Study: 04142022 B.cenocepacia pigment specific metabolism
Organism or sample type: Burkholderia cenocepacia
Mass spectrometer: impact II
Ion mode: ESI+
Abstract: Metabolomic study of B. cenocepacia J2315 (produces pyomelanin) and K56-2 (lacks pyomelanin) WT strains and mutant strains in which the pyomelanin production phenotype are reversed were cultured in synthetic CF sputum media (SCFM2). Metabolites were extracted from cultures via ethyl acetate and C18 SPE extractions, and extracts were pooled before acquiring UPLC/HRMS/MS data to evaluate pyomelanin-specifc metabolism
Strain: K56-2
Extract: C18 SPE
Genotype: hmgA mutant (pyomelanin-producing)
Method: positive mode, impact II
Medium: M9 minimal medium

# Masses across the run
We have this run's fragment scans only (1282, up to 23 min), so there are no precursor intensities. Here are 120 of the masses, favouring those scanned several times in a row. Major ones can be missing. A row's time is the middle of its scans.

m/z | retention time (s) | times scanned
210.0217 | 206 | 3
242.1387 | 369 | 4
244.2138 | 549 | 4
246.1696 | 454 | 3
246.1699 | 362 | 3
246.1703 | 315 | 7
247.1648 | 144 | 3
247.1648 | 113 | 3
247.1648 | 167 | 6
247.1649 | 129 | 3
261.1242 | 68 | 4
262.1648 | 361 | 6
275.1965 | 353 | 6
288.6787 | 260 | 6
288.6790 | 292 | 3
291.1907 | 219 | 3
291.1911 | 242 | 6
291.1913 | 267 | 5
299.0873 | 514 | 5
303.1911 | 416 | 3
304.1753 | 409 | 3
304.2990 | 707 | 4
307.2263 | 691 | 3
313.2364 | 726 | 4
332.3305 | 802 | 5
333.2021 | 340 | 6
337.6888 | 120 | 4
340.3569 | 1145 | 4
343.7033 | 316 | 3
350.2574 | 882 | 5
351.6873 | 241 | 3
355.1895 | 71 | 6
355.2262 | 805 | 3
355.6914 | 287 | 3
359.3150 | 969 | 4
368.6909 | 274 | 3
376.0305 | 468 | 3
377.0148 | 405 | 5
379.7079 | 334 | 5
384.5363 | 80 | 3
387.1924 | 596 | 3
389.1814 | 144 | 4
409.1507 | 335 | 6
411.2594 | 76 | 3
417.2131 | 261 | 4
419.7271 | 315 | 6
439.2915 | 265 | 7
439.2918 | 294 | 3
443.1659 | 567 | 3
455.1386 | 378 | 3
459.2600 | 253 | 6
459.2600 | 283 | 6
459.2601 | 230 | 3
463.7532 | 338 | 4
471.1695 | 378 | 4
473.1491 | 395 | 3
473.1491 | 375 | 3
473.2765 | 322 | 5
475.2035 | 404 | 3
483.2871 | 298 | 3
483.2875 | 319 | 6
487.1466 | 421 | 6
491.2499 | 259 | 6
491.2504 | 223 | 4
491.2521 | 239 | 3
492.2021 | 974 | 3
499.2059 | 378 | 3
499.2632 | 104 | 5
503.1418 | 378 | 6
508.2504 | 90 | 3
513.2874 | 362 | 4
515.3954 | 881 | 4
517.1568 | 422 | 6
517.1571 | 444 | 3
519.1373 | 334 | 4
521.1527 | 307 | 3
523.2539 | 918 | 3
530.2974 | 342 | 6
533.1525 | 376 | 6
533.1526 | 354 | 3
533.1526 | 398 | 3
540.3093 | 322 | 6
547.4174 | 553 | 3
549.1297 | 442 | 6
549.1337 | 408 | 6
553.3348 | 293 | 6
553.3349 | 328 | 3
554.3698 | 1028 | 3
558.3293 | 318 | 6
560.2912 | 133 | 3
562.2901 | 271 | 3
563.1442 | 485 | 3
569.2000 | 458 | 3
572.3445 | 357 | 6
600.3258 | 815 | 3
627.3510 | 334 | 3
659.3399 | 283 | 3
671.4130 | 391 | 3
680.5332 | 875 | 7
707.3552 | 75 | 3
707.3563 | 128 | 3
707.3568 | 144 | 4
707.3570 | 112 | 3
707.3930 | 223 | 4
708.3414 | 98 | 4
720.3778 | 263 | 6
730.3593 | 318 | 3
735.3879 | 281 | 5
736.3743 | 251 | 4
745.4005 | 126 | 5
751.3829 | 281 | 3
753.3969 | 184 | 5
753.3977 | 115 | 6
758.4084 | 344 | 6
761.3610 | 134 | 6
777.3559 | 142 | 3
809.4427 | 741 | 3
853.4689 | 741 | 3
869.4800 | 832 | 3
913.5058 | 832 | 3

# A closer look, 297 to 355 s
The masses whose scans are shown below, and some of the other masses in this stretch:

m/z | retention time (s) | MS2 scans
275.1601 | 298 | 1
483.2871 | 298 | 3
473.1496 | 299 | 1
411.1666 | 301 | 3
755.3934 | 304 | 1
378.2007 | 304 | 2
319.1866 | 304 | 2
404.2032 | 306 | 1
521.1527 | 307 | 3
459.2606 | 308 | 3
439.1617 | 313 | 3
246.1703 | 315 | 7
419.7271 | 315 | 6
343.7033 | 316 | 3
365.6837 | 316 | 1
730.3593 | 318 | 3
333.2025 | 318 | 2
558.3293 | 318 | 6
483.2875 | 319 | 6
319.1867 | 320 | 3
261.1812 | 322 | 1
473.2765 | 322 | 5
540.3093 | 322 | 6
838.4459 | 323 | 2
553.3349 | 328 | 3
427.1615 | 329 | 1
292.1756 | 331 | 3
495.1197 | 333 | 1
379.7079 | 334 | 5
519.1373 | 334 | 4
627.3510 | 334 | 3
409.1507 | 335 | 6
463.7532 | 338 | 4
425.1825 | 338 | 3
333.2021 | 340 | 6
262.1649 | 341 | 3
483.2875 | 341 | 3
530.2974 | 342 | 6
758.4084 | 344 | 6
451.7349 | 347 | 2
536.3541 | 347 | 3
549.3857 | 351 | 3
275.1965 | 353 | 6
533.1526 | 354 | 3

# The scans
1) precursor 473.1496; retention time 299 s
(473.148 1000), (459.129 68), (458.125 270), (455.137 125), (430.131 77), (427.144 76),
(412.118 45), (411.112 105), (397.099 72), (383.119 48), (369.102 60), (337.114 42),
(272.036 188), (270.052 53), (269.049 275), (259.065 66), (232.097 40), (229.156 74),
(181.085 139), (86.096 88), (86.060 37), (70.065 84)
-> Formula candidates: C25H26N2NaO4S+, score 0.29. Mass differences fit CH2O2 to 427.144. Fragments with one fitting formula: 86.096 C5H12N+, 86.060 C4H8NO+, 70.065 C4H8N+.

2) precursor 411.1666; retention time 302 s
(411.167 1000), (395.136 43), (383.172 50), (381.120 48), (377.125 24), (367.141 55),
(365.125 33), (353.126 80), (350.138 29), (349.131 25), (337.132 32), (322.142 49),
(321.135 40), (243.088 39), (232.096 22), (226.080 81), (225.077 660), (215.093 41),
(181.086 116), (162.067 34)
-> Formula candidates: C16H28N4NaO5S+, score 0.08.

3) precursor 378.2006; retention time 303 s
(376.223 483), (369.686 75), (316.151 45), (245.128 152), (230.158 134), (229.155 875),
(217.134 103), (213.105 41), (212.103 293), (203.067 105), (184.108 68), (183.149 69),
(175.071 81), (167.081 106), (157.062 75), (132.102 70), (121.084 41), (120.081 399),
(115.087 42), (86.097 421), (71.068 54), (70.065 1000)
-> Fragments with one fitting formula: 167.081 C8H11N2O2+, 132.102 C6H14NO2+, 120.081 C8H10N+, 86.097 C5H12N+, 70.065 C4H8N+.

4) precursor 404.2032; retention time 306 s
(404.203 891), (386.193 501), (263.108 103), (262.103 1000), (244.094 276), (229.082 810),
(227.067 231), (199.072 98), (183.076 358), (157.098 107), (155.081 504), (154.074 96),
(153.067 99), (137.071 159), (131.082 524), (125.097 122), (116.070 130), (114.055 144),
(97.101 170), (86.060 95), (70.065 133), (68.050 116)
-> Assigned ions: 262.103 C9H16N3O6+, 229.082 C9H13N2O5+, 131.082 C5H11N2O2+. C17H30N3O8+; most likely C17H29N3O8 as [M+H]+. No structure assigned. Estimated probability 0.77.

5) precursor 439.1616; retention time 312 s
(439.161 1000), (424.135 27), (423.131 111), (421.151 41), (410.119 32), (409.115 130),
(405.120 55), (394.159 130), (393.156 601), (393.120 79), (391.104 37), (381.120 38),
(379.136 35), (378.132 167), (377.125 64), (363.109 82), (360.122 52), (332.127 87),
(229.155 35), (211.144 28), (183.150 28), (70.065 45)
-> Formula candidates: C25H24N2NaO4+, score 0.11. Mass differences fit CH2O2 to 393.156, C2H6O to 393.120. Fragments with one fitting formula: 70.065 C4H8N+.

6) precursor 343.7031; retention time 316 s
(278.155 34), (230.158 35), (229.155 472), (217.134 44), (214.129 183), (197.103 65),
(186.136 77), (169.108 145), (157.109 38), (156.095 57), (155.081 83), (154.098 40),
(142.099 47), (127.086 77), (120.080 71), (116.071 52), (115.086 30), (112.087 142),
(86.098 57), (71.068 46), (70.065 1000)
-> Fragments with one fitting formula: 127.086 C6H11N2O+, 120.080 C8H10N+, 116.071 C5H10NO2+, 70.065 C4H8N+.

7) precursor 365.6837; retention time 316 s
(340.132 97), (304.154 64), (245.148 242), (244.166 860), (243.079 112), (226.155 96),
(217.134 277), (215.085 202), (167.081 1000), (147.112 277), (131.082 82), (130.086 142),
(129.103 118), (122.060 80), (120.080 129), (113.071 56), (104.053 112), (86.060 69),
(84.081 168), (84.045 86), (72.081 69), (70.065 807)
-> Fragments with one fitting formula: 147.112 C6H15N2O2+, 130.086 C6H12NO2+, 120.080 C8H10N+, 84.081 C5H10N+, 70.065 C4H8N+.

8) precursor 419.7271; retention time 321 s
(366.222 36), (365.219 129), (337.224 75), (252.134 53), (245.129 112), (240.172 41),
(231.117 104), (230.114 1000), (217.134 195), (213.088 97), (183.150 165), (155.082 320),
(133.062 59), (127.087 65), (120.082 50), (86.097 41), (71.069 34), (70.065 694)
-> Fragments with one fitting formula: 155.082 C7H11N2O2+, 127.087 C6H11N2O+, 70.065 C4H8N+.

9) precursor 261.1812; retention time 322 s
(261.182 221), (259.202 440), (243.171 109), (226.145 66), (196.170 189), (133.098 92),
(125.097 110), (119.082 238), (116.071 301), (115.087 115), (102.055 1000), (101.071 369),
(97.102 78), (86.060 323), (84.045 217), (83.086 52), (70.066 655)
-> Assigned product ions: 102.055 C4H8NO2+, 101.071 C4H9N2O+, 86.060 C4H8NO+, 70.066 C4H8N+. Best ion formula, uncertain: C12H25N2O4+. Estimated probability 0.55.

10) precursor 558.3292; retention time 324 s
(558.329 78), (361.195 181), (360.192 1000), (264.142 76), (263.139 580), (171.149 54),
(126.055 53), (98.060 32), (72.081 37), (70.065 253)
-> Assigned ions: 360.192 C19H26N3O4+, 263.139 C14H19N2O3+, 171.149 C9H19N2O+, 126.055 C6H8NO2+, 70.065 C4H8N+. Likely CC(C)C(N)C(=O)NC(C(=O)N1CCCC1C(=O)N1CCCC1C(=O)NC(Cc1ccccc1)C(=O)O)C(C)C or a close isomer (C29H43N5O6, [M+H]+). Estimated probability 0.79.

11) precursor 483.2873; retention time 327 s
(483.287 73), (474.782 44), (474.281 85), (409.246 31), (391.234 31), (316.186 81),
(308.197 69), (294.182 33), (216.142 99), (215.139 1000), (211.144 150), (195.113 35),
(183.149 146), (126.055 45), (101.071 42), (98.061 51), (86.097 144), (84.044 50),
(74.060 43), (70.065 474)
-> Formula candidates: C25H43N2O5S+, score 0.39. Fragments with one fitting formula: 86.097 C5H12N+, 70.065 C4H8N+.

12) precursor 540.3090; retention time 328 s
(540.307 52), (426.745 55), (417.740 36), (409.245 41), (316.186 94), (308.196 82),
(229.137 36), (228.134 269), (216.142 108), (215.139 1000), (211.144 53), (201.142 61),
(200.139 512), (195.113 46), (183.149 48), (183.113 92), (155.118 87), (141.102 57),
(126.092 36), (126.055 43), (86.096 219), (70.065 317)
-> Formula candidates: C27H46N3O6S+, score 0.11. Fragments with one fitting formula: 155.118 C8H15N2O+, 141.102 C7H13N2O+, 86.096 C5H12N+, 70.065 C4H8N+.

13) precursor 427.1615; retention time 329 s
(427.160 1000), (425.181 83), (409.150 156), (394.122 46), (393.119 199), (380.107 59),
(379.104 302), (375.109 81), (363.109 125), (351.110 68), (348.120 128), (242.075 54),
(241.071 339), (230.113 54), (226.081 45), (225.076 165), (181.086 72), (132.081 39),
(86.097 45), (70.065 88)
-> Mass differences fit H2O to 409.150. Fragments with one fitting formula: 86.097 C5H12N+, 70.065 C4H8N+.

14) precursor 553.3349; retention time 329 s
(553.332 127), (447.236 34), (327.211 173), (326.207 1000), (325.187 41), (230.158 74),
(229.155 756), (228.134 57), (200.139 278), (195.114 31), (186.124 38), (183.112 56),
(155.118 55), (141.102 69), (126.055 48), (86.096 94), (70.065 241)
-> Peaks explained: 326.207 C16H28N3O4+, 229.155 C11H21N2O3+, 200.139 C9H18N3O2+. [M+H]+ of C26H44N6O7; a weak lead is CCC(C)C(NC(=O)C(N)CC(N)=O)C(=O)N1CCCC1C(=O)N1CCCC1C(=O)NC(CC(C)C)C(=O)O or something close to it. Estimated probability 0.53.

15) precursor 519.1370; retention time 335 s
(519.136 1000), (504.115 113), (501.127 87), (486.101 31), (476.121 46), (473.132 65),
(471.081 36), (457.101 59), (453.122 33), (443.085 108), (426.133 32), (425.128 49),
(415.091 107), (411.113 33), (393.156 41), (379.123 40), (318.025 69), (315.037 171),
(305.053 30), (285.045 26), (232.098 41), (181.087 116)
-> Mass differences fit H2O to 501.127, CH2O2 to 473.132.

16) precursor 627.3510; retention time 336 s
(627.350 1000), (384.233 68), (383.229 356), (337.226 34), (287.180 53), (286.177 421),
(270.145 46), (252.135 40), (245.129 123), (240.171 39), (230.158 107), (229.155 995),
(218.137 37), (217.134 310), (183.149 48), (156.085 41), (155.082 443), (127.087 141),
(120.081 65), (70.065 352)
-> Peaks explained: 383.229 C18H31N4O5+, 229.155 C11H21N2O3+, 155.082 C7H11N2O2+. Likely Isoleucine, L-prolyl-phenylalanyl-prolylglycyl-prolyl-, CCC(C)C(NC(=O)C1CCCN1C(=O)CNC(=O)C1CCCN1C(=O)C(Cc1ccccc1)NC(=O)C1CCCN1)C(=O)O or a close isomer (C32H46N6O7, [M+H]+). Estimated probability 0.71. Likely class: Polypeptides.

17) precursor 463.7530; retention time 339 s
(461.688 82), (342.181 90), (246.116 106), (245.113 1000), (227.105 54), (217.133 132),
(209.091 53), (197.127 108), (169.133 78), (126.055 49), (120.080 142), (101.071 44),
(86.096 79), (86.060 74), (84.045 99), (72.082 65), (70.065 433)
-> Fragments with one fitting formula: 120.080 C8H10N+, 86.096 C5H12N+, 86.060 C4H8NO+, 84.045 C4H6NO+, 70.065 C4H8N+.

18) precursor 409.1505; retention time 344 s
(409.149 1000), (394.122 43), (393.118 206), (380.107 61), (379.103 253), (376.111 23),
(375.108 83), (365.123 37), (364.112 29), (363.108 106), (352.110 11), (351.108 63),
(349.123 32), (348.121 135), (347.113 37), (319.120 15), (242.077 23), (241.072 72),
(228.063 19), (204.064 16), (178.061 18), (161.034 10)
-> Formula candidates: C21H21N4O5+, score 0.14.

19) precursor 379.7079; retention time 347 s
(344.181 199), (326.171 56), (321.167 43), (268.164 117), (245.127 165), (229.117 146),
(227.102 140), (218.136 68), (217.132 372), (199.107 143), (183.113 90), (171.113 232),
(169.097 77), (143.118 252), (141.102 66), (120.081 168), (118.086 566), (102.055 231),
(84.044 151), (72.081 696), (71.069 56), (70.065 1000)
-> Fragments with one fitting formula: 171.113 C8H15N2O2+, 143.118 C7H15N2O+, 118.086 C5H12NO2+, 72.081 C4H10N+, 70.065 C4H8N+.

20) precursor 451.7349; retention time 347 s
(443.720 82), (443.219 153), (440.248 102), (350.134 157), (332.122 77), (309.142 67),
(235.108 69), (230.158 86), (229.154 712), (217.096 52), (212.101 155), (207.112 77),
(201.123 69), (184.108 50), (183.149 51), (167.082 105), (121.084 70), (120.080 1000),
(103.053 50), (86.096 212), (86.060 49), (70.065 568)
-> Fragments with one fitting formula: 120.080 C8H10N+, 86.096 C5H12N+, 70.065 C4H8N+.

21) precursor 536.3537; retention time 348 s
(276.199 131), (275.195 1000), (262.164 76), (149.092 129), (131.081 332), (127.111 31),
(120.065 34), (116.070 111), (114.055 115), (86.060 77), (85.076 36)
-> Fragments with one fitting formula: 149.092 C5H13N2O3+, 131.081 C5H11N2O2+, 116.070 C5H10NO2+, 114.055 C5H8NO2+, 86.060 C4H8NO+.

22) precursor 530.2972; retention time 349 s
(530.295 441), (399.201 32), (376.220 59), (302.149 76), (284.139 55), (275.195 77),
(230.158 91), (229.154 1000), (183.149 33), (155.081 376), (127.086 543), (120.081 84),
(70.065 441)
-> Fragments: 302.149 C16H20N3O3+, 229.154 C11H21N2O3+, 155.081 C7H11N2O2+, 127.086 C6H11N2O+, 120.081 C8H10N+, 70.065 C4H8N+. C27H40N5O6+; most likely C27H39N5O6 as [M+H]+. No structure assigned. Estimated probability 1.00.
Chance of each structure for C27H39N5O6 [M+H]+:
CCC(C)C(NC(=O)C1CCCN1C(=O)C(Cc1ccccc1)NC(=O)C1CCCN1C(=O)CN)C(=O)O: 49%
CC(C)CC(NC(=O)C1CCCN1C(=O)C(Cc1ccccc1)NC(=O)C1CCCN1C(=O)CN)C(=O)O: 21%
none of these: 30%

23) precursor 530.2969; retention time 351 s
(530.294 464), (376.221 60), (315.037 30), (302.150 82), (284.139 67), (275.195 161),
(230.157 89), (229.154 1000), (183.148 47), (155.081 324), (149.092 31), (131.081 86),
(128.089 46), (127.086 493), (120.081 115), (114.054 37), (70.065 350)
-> Peaks explained: 275.195 C13H27N2O4+, 229.154 C11H21N2O3+, 155.081 C7H11N2O2+, 127.086 C6H11N2O+, 120.081 C8H10N+, 70.065 C4H8N+. C27H40N5O6+; most likely C27H39N5O6 as [M+H]+. No structure assigned. Estimated probability 0.98.
Chance of each structure for C27H39N5O6 [M+H]+:
CCC(C)C(NC(=O)C1CCCN1C(=O)C(Cc1ccccc1)NC(=O)C1CCCN1C(=O)CN)C(=O)O: 49%
CC(C)CC(NC(=O)C1CCCN1C(=O)C(Cc1ccccc1)NC(=O)C1CCCN1C(=O)CN)C(=O)O: 21%
none of these: 30%

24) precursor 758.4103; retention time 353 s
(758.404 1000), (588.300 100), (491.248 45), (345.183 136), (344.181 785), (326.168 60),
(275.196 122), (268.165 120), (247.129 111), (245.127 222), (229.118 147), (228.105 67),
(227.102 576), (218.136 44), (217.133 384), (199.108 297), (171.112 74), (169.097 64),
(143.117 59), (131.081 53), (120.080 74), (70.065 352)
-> Fragment formulas: 275.196 C13H27N2O4+, 229.118 C10H17N2O4+, 227.102 C10H15N2O4+, 217.133 C13H17N2O+, 199.108 C9H15N2O3+, 70.065 C4H8N+. C37H56N7O10+; most likely C37H55N7O10 as [M+H]+. No structure assigned. Estimated probability 0.96.
Chance of each structure for C37H55N7O10 [M+H]+:
CC(NC(=O)C(N)C(C)C)C(=O)N1CCCC1C(=O)NC(Cc1ccccc1)C(=O)N1CCCC1C(=O)NC(CCC(=O)O)C(=O)NC(C(=O)O)C(C)C (in silico): 19%
none of these: 81%

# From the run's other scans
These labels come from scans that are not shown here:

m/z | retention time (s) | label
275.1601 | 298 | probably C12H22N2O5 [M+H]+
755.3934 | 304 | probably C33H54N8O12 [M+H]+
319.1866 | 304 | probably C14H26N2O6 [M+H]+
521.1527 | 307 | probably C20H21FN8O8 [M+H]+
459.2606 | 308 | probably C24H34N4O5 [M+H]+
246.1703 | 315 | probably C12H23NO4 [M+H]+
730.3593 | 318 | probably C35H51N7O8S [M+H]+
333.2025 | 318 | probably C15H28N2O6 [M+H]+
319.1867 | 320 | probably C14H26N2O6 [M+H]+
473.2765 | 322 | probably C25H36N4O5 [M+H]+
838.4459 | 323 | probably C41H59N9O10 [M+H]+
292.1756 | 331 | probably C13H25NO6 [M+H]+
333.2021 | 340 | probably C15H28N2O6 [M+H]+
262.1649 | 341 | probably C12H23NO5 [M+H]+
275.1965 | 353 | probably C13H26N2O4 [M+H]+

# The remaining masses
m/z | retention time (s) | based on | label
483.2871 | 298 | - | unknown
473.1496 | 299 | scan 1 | unknown
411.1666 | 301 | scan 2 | unknown
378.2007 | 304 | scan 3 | unknown
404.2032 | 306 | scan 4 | probably C17H29N3O8 [M+H]+
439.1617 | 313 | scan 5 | unknown
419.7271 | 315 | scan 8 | unknown
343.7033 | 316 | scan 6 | unknown
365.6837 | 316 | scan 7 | unknown
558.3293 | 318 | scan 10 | likely CC(C)C(N)C(=O)NC(C(=O)N1CCCC1C(=O)N1CCCC1C(=O)NC(Cc1ccccc1)C(=O)O)C(C)C or an isomer, C29H43N5O6 [M+H]+
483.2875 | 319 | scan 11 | unknown
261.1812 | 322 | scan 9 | tentatively C12H25N2O4+
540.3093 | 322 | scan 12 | unknown
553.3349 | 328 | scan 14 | tentatively CCC(C)C(NC(=O)C(N)CC(N)=O)C(=O)N1CCCC1C(=O)N1CCCC1C(=O)NC(CC(C)C)C(=O)O or an isomer, C26H44N6O7 [M+H]+
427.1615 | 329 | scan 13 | unknown
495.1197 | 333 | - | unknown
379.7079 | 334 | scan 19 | unknown
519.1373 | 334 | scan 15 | unknown
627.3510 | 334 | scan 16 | likely Isoleucine, L-prolyl-phenylalanyl-prolylglycyl-prolyl- or an isomer, C32H46N6O7 [M+H]+
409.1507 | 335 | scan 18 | unknown
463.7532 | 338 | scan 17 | unknown
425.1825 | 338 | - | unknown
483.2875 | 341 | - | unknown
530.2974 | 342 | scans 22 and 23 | probably C27H39N5O6 [M+H]+
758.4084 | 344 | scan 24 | probably C37H55N7O10 [M+H]+
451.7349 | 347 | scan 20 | unknown
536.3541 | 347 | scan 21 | unknown
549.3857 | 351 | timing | probably [2M+H]+ of the molecule that gives 275.1965 (C13H26N2O4)
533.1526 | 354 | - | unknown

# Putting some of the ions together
- At 353 s, 2 masses probably come from one molecule, C13H26N2O4: 275.1965 [M+H]+ and 549.3857 [2M+H]+.